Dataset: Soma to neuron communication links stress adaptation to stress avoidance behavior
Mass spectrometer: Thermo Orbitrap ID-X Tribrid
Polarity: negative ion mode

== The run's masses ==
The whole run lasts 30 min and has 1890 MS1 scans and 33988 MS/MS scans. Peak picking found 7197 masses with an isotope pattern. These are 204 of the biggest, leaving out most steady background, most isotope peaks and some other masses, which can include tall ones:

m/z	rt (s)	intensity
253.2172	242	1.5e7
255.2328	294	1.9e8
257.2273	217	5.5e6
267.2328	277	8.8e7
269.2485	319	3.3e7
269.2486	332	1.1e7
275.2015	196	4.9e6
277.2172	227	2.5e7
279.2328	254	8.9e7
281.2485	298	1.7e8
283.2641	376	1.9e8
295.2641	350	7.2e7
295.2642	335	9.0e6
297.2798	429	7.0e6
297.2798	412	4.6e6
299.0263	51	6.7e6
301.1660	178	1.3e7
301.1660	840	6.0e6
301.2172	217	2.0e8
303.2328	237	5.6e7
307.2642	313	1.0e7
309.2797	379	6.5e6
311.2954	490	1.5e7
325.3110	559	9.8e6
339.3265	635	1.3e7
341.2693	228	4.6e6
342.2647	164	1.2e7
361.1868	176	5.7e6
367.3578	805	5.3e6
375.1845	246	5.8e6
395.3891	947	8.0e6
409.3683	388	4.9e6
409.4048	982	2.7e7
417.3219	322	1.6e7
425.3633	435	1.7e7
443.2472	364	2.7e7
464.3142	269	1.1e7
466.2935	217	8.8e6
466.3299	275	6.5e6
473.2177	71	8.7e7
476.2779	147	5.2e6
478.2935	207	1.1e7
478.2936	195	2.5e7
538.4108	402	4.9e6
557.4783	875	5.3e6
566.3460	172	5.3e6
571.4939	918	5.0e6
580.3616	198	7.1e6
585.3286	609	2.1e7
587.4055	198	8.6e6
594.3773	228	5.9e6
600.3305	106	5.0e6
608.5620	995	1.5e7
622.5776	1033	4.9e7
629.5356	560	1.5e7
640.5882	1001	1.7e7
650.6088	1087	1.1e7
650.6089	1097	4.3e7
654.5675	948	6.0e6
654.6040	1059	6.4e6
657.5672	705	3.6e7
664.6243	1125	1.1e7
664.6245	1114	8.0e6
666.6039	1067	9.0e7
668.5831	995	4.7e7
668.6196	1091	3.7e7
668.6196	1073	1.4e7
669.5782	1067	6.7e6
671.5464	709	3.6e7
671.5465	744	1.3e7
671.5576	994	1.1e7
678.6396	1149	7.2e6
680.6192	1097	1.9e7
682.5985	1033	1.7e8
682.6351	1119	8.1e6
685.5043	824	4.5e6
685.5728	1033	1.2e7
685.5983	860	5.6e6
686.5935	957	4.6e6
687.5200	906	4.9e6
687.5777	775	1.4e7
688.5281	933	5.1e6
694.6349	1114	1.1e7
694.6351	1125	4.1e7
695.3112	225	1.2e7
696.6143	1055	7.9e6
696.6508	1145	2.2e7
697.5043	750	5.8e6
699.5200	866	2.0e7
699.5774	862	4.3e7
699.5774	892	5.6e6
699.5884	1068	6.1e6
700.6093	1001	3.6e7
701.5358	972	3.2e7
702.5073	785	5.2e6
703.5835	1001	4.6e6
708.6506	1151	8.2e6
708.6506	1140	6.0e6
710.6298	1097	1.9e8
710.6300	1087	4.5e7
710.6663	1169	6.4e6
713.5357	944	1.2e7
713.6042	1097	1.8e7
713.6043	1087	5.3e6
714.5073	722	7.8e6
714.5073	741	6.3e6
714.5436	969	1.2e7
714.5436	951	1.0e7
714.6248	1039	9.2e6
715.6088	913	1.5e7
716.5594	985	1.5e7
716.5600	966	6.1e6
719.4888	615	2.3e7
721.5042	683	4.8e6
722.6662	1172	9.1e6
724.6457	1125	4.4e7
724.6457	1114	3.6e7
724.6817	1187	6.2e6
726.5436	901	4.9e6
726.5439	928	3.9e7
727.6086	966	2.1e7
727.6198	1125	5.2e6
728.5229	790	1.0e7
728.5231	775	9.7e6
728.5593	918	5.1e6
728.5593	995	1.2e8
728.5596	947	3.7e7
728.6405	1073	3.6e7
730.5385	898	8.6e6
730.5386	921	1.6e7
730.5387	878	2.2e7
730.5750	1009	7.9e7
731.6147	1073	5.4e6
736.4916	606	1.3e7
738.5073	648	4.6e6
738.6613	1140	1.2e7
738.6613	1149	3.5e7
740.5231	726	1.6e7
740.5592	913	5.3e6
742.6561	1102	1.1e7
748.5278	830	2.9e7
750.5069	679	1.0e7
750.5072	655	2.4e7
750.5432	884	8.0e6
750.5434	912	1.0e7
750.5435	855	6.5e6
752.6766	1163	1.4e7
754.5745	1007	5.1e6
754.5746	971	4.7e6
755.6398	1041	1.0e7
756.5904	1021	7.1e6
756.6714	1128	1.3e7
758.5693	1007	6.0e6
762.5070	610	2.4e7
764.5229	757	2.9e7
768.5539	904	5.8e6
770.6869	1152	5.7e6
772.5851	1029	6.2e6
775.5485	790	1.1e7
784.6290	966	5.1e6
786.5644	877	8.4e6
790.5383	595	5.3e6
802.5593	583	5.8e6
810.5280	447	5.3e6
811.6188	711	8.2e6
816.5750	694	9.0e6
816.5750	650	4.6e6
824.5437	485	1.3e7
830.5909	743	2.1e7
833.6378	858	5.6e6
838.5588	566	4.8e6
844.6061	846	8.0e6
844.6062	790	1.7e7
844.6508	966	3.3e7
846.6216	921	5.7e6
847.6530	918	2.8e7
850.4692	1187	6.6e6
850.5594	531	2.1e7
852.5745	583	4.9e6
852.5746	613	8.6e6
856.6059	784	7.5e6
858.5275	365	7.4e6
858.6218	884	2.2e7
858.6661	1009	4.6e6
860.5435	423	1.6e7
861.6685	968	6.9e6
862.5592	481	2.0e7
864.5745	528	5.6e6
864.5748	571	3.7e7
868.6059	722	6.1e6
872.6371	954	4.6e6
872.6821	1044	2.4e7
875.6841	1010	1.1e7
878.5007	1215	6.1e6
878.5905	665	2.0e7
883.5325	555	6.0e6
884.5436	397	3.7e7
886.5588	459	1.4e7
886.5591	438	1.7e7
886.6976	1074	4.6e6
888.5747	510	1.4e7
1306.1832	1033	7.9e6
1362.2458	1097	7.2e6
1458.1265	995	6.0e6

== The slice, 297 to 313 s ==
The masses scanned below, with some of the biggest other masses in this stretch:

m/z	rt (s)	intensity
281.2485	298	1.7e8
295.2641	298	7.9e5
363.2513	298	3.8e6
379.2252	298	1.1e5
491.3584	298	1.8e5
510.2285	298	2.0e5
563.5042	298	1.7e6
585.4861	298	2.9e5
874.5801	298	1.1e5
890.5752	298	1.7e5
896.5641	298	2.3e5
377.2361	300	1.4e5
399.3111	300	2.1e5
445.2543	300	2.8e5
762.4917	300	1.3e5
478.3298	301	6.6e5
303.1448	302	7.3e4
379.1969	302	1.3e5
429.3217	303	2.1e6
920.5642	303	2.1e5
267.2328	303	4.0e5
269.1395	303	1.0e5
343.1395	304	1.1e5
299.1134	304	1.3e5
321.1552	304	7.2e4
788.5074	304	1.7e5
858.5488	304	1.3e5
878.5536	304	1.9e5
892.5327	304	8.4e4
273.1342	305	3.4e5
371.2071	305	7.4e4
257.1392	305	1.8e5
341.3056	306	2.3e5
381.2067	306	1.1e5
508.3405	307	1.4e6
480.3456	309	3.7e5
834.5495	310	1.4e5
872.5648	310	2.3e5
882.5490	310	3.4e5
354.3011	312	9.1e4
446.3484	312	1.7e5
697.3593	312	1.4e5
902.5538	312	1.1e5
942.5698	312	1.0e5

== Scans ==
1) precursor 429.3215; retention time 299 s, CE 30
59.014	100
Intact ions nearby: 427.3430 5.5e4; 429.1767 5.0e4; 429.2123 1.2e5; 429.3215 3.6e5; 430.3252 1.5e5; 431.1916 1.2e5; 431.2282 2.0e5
Ion formula probably C24H45O6-.
Assigned peaks: 59.014 C2H3O2-

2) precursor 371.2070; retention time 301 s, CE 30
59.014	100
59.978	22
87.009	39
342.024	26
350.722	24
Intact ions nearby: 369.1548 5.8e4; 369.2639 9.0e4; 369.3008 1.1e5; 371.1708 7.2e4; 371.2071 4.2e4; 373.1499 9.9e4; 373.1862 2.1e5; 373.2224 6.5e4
Composition C19H31O7-; not identified further.
Assigned peaks: 59.014 C2H3O2-; 87.009 C3H3O3-

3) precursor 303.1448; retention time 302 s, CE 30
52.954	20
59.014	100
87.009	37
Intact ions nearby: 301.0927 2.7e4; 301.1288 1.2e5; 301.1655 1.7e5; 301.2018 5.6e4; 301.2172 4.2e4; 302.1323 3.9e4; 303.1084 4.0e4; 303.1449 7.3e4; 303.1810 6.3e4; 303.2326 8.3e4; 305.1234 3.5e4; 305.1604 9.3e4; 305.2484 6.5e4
Ion formula probably C14H23O7-. The spectrum may be mixed.
Assigned peaks: 59.014 C2H3O2-; 87.009 C3H3O3-

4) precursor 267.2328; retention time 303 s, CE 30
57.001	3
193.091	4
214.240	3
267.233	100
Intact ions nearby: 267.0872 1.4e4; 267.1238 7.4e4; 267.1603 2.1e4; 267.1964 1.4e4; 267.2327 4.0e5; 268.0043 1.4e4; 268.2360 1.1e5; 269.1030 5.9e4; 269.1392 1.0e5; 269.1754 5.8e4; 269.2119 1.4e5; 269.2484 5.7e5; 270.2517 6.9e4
Composition C17H31O2-; not identified further. A better scan would help confirm this.

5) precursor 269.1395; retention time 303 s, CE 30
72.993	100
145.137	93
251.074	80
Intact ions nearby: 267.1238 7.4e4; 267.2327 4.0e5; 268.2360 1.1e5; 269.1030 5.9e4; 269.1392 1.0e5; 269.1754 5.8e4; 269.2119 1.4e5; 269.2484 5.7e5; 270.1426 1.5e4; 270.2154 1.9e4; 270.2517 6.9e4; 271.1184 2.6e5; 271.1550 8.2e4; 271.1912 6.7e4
Ion formula probably C14H21O5-. A better scan would help confirm this. The spectrum may be mixed.

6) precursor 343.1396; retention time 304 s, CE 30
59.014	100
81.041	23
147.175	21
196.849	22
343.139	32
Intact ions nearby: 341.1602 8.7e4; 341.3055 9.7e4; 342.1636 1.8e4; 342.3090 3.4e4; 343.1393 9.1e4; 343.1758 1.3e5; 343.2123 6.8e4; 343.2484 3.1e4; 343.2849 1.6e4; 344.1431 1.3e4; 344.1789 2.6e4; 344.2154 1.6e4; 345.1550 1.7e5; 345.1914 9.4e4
Ion formula probably C16H23O8-. A better scan would help confirm this. The spectrum may be mixed.
Assigned peaks: 59.014 C2H3O2-; 343.139 C16H23O8- precursor

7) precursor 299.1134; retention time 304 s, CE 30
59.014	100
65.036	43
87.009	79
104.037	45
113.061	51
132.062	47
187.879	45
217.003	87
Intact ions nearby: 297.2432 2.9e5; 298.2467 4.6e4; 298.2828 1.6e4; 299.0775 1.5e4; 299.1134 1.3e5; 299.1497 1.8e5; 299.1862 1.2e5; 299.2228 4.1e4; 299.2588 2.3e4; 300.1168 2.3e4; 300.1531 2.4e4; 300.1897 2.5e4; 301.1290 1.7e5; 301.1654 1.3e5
Ion formula probably C14H19O7-. A better scan would help confirm this. The spectrum may be mixed.

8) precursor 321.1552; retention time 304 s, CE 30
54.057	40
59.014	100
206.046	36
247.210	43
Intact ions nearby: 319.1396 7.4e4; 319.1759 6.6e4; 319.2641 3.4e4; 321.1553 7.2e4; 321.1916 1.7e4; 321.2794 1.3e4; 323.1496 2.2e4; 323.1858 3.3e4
Ion formula probably C14H25O8-. Some main peaks are unassigned, so the spectrum may be mixed.

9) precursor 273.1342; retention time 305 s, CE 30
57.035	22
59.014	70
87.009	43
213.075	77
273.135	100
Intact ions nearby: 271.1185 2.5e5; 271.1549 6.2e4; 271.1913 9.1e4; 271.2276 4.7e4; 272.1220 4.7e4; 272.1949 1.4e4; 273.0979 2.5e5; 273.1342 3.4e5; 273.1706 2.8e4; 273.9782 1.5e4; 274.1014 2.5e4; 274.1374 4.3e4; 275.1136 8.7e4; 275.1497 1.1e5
Composition C13H21O6-; not identified further.
Assigned peaks: 57.035 C3H5O-; 59.014 C2H3O2-; 87.009 C3H3O3-; 273.135 C13H21O6- precursor

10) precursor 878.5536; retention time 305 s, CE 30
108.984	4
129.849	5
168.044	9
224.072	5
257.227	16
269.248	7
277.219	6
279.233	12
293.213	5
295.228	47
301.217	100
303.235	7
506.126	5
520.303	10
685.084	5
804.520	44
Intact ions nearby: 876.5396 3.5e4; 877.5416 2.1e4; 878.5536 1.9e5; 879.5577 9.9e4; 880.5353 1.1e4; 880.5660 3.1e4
Ion C48H81NO11P-, likely [M+CH3COO]- of C46H78NO9P; structure open.
Assigned peaks: 168.044 C4H11NO4P-; 224.072 C14H10NO2-; 257.227 C19H29-; 269.248 C17H33O2-; 279.233 C18H31O2-; 295.228 C18H31O3-; 301.217 C20H29O2-; 520.303 C25H47NO8P-; 804.520 C45H75NO9P- (C3H6O2 lost)

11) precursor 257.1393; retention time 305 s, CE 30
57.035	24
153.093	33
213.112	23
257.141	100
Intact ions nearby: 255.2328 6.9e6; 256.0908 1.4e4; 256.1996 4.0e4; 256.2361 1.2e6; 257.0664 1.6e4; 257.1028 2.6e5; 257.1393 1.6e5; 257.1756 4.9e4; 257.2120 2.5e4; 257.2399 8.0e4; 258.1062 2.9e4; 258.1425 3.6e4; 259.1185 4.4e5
Composition C13H21O5-; not identified further.
Assigned peaks: 57.035 C3H5O-; 153.093 C9H13O2-; 213.112 C11H17O4- (C2H4O lost); 257.141 C13H21O5- precursor

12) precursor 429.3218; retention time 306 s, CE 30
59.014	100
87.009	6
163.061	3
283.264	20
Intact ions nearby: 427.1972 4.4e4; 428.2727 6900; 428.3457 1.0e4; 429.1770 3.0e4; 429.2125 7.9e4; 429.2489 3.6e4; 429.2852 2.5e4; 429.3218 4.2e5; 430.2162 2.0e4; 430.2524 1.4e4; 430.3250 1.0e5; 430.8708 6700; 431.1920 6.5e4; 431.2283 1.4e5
Ion formula probably C24H45O6-.
Assigned peaks: 59.014 C2H3O2-; 87.009 C3H3O3-; 283.264 C18H35O2-

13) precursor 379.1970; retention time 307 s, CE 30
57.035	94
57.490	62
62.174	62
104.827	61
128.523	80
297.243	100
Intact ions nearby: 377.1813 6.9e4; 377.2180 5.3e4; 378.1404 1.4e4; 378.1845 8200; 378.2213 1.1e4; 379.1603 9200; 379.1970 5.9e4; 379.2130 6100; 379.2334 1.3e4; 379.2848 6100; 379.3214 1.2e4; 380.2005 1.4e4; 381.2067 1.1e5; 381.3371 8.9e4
Ion formula probably C17H31O9-. A better scan would help confirm this. Some main peaks are unassigned, so the spectrum may be mixed.

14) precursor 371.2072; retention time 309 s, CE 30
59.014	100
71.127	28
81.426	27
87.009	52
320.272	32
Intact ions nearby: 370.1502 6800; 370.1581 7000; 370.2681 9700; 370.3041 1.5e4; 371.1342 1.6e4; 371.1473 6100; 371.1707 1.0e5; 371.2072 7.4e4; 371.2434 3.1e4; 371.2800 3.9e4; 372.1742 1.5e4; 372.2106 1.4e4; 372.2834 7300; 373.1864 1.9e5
Composition C19H31O7-; not identified further. The spectrum may be mixed.
Assigned peaks: 59.014 C2H3O2-; 87.009 C3H3O3-

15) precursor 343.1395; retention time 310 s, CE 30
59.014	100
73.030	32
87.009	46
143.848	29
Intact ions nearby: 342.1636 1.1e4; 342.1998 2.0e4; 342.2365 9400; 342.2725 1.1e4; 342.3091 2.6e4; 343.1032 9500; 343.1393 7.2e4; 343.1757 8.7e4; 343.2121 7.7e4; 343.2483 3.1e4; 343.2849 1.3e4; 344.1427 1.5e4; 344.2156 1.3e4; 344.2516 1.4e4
Composition C16H23O8-; not identified further.
Assigned peaks: 59.014 C2H3O2-; 73.030 C3H5O2-; 87.009 C3H3O3-

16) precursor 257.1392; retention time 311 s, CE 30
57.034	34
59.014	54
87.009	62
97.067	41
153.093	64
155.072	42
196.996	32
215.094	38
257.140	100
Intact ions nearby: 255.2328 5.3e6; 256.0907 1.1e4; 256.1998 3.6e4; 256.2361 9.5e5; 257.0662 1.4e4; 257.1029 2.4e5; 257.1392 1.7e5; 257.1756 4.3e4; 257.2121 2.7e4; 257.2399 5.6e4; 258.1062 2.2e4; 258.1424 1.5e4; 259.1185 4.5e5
Composition C13H21O5-; not identified further.
Assigned peaks: 57.034 C3H5O-; 59.014 C2H3O2-; 87.009 C3H3O3-; 97.067 C6H9O-; 153.093 C9H13O2-; 155.072 C8H11O3-; 257.140 C13H21O5- precursor

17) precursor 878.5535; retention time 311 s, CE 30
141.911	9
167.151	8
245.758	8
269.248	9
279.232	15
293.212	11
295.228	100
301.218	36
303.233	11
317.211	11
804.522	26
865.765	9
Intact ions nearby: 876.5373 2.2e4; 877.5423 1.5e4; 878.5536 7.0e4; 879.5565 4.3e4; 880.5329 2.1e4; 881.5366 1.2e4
Ion C48H81NO11P-, likely [M+CH3COO]- of C46H78NO9P; structure open.
Assigned peaks: 269.248 C17H33O2-; 279.232 C18H31O2-; 293.212 C18H29O3-; 295.228 C18H31O3-; 301.218 C20H29O2-; 303.233 C20H31O2-; 317.211 C20H29O3-

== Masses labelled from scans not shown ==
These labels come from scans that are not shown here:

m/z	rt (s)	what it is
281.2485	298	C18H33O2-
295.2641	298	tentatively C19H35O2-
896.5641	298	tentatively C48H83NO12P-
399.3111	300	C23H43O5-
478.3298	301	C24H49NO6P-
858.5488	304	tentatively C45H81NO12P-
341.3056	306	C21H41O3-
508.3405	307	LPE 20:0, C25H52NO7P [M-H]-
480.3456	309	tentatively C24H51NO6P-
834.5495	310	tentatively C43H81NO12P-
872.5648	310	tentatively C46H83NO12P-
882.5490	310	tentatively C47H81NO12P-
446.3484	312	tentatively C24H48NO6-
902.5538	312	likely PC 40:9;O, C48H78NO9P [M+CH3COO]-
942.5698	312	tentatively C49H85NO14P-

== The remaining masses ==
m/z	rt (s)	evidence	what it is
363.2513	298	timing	probably [M-H+CH3COONa]- of the molecule that gives 281.2485 (C18H34O2)
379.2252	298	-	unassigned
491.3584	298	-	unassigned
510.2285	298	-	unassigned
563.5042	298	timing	probably [2M-H]- of the molecule that gives 281.2485 (C18H34O2)
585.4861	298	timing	probably [2M+Na-2H]- of the molecule that gives 281.2485 (C18H34O2)
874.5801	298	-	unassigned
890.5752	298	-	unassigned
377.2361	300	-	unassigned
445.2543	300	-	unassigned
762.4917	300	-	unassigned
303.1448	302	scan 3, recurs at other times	tentatively C14H23O7- (the spectrum may be mixed) (perhaps background, or a peak's tail)
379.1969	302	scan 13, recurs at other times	tentatively C17H31O9- (the spectrum may be mixed) (perhaps background, or a peak's tail)
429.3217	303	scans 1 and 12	tentatively C24H45O6-
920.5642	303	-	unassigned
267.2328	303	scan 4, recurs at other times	probably C17H31O2- (perhaps background, or a peak's tail)
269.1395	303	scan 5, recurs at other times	tentatively C14H21O5- (the spectrum may be mixed) (perhaps background, or a peak's tail)
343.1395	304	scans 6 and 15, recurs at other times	tentatively C16H23O8- (the spectrum may be mixed) (perhaps background, or a peak's tail)
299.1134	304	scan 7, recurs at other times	tentatively C14H19O7- (the spectrum may be mixed) (perhaps background, or a peak's tail)
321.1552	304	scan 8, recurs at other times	tentatively C14H25O8- (the spectrum may be mixed) (perhaps background, or a peak's tail)
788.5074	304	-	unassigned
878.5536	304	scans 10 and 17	probably C46H78NO9P [M+CH3COO]-
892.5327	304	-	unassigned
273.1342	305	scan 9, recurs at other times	C13H21O6- (perhaps background, or a peak's tail)
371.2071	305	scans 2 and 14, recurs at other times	C19H31O7- (perhaps background, or a peak's tail)
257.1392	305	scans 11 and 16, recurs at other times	C13H21O5- (perhaps background, or a peak's tail)
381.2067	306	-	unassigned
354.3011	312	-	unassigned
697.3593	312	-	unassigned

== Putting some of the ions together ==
- At 298 s, 4 masses probably come from one molecule, C18H34O2: 281.2485 [M-H]-, 363.2513 [M-H+CH3COONa]-, 563.5042 [2M-H]- and 585.4861 [2M+Na-2H]-.